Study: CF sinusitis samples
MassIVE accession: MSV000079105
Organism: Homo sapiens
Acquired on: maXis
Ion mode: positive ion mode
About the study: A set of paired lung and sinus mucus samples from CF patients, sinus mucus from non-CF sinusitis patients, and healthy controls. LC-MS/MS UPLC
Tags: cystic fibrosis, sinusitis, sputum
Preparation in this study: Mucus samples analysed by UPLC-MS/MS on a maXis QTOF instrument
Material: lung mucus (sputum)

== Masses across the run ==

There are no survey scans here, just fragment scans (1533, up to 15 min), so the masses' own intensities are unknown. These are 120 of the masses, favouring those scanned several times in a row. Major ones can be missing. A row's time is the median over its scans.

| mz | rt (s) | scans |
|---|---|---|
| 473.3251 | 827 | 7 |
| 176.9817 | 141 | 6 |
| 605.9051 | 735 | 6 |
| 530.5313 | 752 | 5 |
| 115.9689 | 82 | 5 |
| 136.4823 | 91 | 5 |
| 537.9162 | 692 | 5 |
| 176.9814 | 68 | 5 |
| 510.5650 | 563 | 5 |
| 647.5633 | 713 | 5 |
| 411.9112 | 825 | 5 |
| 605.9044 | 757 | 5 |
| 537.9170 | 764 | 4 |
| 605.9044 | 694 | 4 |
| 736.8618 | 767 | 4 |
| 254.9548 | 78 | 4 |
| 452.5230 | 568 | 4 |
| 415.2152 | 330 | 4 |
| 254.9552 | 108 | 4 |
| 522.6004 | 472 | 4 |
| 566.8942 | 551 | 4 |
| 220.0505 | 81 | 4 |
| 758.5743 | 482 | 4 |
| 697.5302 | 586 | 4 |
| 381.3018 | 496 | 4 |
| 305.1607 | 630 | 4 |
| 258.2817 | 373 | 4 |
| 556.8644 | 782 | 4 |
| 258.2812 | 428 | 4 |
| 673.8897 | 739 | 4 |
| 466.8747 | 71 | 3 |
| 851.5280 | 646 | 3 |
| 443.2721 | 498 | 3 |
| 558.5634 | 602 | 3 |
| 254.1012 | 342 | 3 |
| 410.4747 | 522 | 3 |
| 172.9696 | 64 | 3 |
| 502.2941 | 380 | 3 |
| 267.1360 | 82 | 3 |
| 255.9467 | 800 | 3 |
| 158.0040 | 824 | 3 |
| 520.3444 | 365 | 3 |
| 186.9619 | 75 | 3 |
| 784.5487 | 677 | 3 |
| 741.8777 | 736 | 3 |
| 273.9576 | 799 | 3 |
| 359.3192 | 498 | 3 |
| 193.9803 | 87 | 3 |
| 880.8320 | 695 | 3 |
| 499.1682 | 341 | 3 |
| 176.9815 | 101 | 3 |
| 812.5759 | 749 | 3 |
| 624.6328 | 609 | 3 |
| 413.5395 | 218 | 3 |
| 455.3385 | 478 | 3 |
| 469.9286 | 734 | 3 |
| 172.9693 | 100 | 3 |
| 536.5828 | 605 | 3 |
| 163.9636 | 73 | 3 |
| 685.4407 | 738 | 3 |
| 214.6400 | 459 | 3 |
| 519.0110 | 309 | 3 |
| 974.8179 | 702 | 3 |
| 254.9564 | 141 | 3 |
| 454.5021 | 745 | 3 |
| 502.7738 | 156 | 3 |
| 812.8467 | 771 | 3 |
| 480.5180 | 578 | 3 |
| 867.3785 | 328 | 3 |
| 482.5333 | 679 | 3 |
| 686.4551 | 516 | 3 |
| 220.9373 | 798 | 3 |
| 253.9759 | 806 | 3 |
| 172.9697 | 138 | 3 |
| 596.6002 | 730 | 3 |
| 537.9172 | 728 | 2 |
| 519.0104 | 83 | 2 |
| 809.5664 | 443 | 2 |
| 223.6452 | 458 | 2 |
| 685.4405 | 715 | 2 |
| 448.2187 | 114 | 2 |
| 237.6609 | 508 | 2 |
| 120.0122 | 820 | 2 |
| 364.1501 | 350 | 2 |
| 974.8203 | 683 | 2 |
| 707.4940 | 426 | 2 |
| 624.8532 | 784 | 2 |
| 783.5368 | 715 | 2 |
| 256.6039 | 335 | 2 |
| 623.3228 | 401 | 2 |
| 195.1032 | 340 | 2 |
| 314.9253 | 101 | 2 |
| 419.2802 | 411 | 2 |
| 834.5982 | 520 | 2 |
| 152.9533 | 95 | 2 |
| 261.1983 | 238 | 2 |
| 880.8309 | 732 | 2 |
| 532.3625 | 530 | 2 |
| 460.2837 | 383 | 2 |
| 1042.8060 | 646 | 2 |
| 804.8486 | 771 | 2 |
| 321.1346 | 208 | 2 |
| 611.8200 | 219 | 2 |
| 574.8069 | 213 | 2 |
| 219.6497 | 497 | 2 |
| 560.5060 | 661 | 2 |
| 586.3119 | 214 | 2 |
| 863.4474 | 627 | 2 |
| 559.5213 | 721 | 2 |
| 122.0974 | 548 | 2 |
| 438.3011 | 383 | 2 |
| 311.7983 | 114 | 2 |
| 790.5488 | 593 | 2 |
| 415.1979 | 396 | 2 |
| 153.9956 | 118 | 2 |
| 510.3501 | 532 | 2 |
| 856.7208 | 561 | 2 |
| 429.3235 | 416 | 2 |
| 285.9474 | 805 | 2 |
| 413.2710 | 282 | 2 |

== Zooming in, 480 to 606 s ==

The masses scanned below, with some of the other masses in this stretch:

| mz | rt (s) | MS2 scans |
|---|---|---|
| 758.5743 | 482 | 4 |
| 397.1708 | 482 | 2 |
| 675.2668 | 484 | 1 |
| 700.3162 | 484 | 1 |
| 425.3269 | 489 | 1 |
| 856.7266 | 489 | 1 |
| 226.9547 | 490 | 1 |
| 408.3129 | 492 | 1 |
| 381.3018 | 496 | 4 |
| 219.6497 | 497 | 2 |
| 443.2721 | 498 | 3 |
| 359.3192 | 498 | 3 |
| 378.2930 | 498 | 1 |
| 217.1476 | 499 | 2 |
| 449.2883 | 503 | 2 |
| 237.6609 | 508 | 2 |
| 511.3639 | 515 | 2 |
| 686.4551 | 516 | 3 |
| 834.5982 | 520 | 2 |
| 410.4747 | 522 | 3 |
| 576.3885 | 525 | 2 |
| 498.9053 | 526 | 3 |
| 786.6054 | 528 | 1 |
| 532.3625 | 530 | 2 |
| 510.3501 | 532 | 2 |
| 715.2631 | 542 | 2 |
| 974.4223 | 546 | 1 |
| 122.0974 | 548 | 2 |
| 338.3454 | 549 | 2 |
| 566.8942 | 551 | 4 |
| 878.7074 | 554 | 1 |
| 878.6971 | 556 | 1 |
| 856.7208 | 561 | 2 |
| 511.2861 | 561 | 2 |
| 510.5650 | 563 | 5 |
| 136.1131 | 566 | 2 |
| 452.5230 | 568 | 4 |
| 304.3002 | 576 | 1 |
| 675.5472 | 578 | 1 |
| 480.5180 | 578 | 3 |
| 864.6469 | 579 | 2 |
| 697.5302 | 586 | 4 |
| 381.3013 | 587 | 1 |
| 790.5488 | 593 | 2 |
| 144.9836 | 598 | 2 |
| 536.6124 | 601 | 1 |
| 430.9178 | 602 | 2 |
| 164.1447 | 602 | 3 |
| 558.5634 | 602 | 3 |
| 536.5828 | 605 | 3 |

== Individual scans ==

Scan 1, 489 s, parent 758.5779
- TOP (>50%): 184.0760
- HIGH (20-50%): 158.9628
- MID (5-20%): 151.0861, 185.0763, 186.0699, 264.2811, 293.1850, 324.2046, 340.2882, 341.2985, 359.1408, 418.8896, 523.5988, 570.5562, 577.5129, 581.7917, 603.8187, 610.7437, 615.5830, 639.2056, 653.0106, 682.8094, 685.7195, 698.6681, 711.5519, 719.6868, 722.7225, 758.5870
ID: Tentative composition C42H81NO8P+.

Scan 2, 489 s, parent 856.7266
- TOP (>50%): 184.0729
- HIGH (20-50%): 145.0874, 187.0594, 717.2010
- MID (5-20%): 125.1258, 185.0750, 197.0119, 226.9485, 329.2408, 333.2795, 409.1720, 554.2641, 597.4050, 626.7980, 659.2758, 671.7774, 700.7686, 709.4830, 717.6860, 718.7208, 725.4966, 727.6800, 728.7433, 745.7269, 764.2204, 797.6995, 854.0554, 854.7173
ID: [M+H]+ of PC O-42:2, C50H98NO7P (rule-based lipid annotation).

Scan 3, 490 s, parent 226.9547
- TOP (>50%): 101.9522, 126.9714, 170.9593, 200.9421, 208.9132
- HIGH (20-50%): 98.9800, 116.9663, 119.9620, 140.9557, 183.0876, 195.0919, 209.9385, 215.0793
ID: Reads as inorganic or metal-containing ion. Confidence 0.65.

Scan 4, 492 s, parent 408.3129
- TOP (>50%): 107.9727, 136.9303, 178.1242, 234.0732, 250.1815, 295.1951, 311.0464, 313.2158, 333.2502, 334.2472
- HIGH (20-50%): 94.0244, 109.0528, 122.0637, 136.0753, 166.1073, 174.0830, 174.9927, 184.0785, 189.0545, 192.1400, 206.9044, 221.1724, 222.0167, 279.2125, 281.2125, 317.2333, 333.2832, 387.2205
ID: Tentative composition C24H42NO4+. Some main peaks are unassigned, so the spectrum may be mixed.

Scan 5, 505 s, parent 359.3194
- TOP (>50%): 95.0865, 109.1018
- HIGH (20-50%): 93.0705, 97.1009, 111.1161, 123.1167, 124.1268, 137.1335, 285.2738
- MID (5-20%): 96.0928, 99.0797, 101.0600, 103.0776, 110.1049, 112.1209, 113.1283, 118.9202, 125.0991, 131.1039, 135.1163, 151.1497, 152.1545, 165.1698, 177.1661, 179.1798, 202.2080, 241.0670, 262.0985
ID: The ion is C21H43O4+. Confidence 0.96.

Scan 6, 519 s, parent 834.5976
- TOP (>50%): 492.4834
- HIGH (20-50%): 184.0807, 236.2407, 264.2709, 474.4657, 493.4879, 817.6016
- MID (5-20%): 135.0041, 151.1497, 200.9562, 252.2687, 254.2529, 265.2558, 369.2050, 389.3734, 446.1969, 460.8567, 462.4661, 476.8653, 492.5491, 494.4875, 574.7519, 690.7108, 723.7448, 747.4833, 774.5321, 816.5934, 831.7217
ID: The ion is C44H84NO13+.

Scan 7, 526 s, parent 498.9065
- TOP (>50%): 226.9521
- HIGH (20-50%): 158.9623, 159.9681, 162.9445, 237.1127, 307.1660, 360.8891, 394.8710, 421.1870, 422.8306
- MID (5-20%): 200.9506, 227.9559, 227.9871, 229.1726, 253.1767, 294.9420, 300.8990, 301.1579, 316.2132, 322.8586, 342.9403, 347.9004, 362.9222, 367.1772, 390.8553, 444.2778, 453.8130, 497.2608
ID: Reads as inorganic or metal-containing ion. Confidence 0.65.

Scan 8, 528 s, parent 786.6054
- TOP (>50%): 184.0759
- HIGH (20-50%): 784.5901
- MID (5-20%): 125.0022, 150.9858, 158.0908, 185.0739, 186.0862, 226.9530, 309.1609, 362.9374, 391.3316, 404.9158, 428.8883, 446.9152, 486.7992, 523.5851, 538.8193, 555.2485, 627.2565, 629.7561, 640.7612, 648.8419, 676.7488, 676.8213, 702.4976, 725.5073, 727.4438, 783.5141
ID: phosphatidylcholine; PC 36:2; C44H84NO8P; [M+H]+. Only the total of carbons and double bonds is known.

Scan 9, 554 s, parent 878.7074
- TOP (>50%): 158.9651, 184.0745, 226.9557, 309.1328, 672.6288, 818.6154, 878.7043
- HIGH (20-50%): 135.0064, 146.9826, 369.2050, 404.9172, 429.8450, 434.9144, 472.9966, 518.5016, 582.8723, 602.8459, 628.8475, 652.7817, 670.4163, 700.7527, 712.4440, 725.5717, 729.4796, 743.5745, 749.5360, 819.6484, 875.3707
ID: A weak lead: PC O-44:5, C52H96NO7P, [M+H]+. Some main peaks are unassigned, so the spectrum may be mixed.

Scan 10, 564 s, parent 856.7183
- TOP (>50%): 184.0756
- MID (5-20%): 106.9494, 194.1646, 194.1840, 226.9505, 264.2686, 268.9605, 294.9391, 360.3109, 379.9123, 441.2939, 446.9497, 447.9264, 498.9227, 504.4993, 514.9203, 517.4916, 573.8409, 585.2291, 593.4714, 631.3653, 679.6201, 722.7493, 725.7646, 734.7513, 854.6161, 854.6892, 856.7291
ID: Lipid: PC O-42:2 (C50H98NO7P, [M+H]+).

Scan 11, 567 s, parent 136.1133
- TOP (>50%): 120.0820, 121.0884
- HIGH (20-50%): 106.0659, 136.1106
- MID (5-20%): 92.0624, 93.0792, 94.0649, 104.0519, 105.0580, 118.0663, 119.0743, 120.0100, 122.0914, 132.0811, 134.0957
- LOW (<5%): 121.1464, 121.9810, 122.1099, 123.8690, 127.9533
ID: The ion is C9H14N+. Confidence 1.00. Likely class: Pyridines and derivatives.

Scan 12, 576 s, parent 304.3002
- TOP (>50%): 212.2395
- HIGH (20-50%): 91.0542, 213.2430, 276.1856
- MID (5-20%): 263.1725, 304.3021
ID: [M]+ of C21H38N: Benzododecinium, CCCCCCCCCCCC[N+](C)(C)Cc1ccccc1, or an isomer much like it. Confidence 0.94. Likely class: Benzene and substituted derivatives.
Chance of each structure for C21H38N [M]+: 0.48 Benzododecinium, CCCCCCCCCCCC[N+](C)(C)Cc1ccccc1; 0.52 other

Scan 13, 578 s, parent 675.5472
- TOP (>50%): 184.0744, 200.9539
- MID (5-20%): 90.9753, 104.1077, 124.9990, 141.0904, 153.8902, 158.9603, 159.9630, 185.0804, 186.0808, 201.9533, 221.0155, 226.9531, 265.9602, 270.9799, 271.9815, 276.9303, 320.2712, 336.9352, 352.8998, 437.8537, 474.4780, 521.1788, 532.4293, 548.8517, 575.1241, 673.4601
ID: Lipid: SM 32:1;O2 (C37H75N2O6P, [M+H]+).

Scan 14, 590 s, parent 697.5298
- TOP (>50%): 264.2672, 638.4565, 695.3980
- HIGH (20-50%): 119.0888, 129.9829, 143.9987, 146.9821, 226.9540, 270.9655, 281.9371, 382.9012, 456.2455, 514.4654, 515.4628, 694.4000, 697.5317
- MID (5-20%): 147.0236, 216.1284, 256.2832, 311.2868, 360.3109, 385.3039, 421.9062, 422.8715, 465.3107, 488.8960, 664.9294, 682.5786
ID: Precursor loses C3H9N to 638.4565. Tentative composition C37H75N2NaO6P+.

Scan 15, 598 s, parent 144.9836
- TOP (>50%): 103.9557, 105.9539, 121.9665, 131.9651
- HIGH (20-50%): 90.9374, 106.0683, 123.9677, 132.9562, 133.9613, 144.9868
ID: Reads as inorganic or metal-containing ion. Confidence 0.80.

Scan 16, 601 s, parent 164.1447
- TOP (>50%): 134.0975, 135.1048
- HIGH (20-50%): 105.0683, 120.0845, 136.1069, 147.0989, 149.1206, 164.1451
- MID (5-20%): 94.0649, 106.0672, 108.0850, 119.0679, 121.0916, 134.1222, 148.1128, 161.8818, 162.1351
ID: C11H18N+; most likely C11H17N as [M+H]+. No structure assigned. This scan alone may not settle the call. Confidence 0.91.

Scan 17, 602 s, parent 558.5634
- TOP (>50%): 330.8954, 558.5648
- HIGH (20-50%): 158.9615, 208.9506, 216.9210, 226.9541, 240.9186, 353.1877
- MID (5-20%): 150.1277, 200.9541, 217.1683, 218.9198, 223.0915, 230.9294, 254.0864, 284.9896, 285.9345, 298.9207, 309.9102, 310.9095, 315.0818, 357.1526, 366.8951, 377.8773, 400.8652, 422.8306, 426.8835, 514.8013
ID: Reads as inorganic or metal-containing ion. Confidence 0.65.

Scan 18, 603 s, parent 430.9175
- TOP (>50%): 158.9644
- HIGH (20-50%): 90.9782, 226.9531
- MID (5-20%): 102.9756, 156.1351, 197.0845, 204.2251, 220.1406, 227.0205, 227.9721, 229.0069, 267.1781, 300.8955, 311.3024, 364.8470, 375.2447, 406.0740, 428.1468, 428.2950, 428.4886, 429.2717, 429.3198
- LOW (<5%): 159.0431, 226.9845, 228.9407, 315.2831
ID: Reads as salt cluster ion. This scan alone may not settle the call. Confidence 0.78.

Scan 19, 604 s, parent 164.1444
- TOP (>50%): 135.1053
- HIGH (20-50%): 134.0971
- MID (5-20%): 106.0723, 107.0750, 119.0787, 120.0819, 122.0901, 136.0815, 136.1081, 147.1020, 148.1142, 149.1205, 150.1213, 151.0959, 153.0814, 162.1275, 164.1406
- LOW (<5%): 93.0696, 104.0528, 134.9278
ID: C11H18N+; most likely C11H17N as [M+H]+. No structure assigned. This scan alone may not settle the call. Confidence 0.91.

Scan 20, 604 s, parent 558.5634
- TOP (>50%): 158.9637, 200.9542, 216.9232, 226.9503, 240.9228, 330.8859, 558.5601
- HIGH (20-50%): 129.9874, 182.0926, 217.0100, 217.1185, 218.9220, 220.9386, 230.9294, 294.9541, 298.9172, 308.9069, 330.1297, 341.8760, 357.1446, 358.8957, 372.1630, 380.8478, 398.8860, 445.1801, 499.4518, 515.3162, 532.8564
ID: Reads as inorganic or metal-containing ion. Confidence 0.65.

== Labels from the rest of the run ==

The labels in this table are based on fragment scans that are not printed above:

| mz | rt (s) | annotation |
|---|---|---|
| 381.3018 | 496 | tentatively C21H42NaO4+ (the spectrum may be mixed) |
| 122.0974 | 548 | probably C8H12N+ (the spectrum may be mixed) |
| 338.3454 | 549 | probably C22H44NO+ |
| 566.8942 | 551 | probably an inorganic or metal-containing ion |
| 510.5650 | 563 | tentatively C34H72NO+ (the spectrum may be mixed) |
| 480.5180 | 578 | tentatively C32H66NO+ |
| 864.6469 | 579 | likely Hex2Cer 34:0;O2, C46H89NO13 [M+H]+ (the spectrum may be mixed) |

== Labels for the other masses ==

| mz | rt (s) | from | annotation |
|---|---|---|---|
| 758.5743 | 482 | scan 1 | tentatively C42H81NO8P+ |
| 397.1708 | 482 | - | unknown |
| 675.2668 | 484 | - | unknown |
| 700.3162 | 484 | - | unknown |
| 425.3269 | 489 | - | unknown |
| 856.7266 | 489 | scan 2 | PC O-42:2, C50H98NO7P [M+H]+ |
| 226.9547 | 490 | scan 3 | probably an inorganic or metal-containing ion |
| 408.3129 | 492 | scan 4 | tentatively C24H42NO4+ (the spectrum may be mixed) |
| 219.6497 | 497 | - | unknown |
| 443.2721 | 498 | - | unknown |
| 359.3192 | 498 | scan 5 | C21H43O4+ |
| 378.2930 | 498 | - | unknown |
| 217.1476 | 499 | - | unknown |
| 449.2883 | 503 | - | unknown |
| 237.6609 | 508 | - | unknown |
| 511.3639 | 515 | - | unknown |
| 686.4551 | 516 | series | likely an ethoxylated polymer, one of a series with steps of C2H4O |
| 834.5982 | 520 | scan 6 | probably C44H84NO13+ |
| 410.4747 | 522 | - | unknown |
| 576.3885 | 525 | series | likely an ethoxylated polymer, one of a series with steps of C2H4O |
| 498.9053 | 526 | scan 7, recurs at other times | probably an inorganic or metal-containing ion (perhaps background, or a peak's tail) |
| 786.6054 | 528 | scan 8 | PC 36:2, C44H84NO8P [M+H]+ |
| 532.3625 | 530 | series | likely an ethoxylated polymer, one of a series with steps of C2H4O |
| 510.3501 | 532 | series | likely an ethoxylated polymer, one of a series with steps of C2H4O |
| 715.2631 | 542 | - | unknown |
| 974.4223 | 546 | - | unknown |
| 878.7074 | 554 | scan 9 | tentatively PC O-44:5, C52H96NO7P [M+H]+ (the spectrum may be mixed) |
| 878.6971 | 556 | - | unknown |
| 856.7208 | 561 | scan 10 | PC O-42:2, C50H98NO7P [M+H]+ |
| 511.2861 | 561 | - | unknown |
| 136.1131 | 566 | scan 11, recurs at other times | C9H14N+ (perhaps background, or a peak's tail) |
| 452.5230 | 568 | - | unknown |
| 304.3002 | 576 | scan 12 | Benzododecinium or an isomer, C21H38N [M]+, usually a lab contaminant |
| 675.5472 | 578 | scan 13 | SM 32:1;O2, C37H75N2O6P [M+H]+ |
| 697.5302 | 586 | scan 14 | tentatively C37H75N2NaO6P+ |
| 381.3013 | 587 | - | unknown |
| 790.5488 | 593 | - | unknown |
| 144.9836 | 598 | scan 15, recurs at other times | probably an inorganic or metal-containing ion (perhaps background, or a peak's tail) |
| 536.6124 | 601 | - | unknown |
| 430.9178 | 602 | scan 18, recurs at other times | probably a salt cluster ion (perhaps background, or a peak's tail) |
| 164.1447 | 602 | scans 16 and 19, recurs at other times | probably C11H17N [M+H]+ (perhaps background, or a peak's tail) |
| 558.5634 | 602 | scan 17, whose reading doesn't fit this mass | unknown |
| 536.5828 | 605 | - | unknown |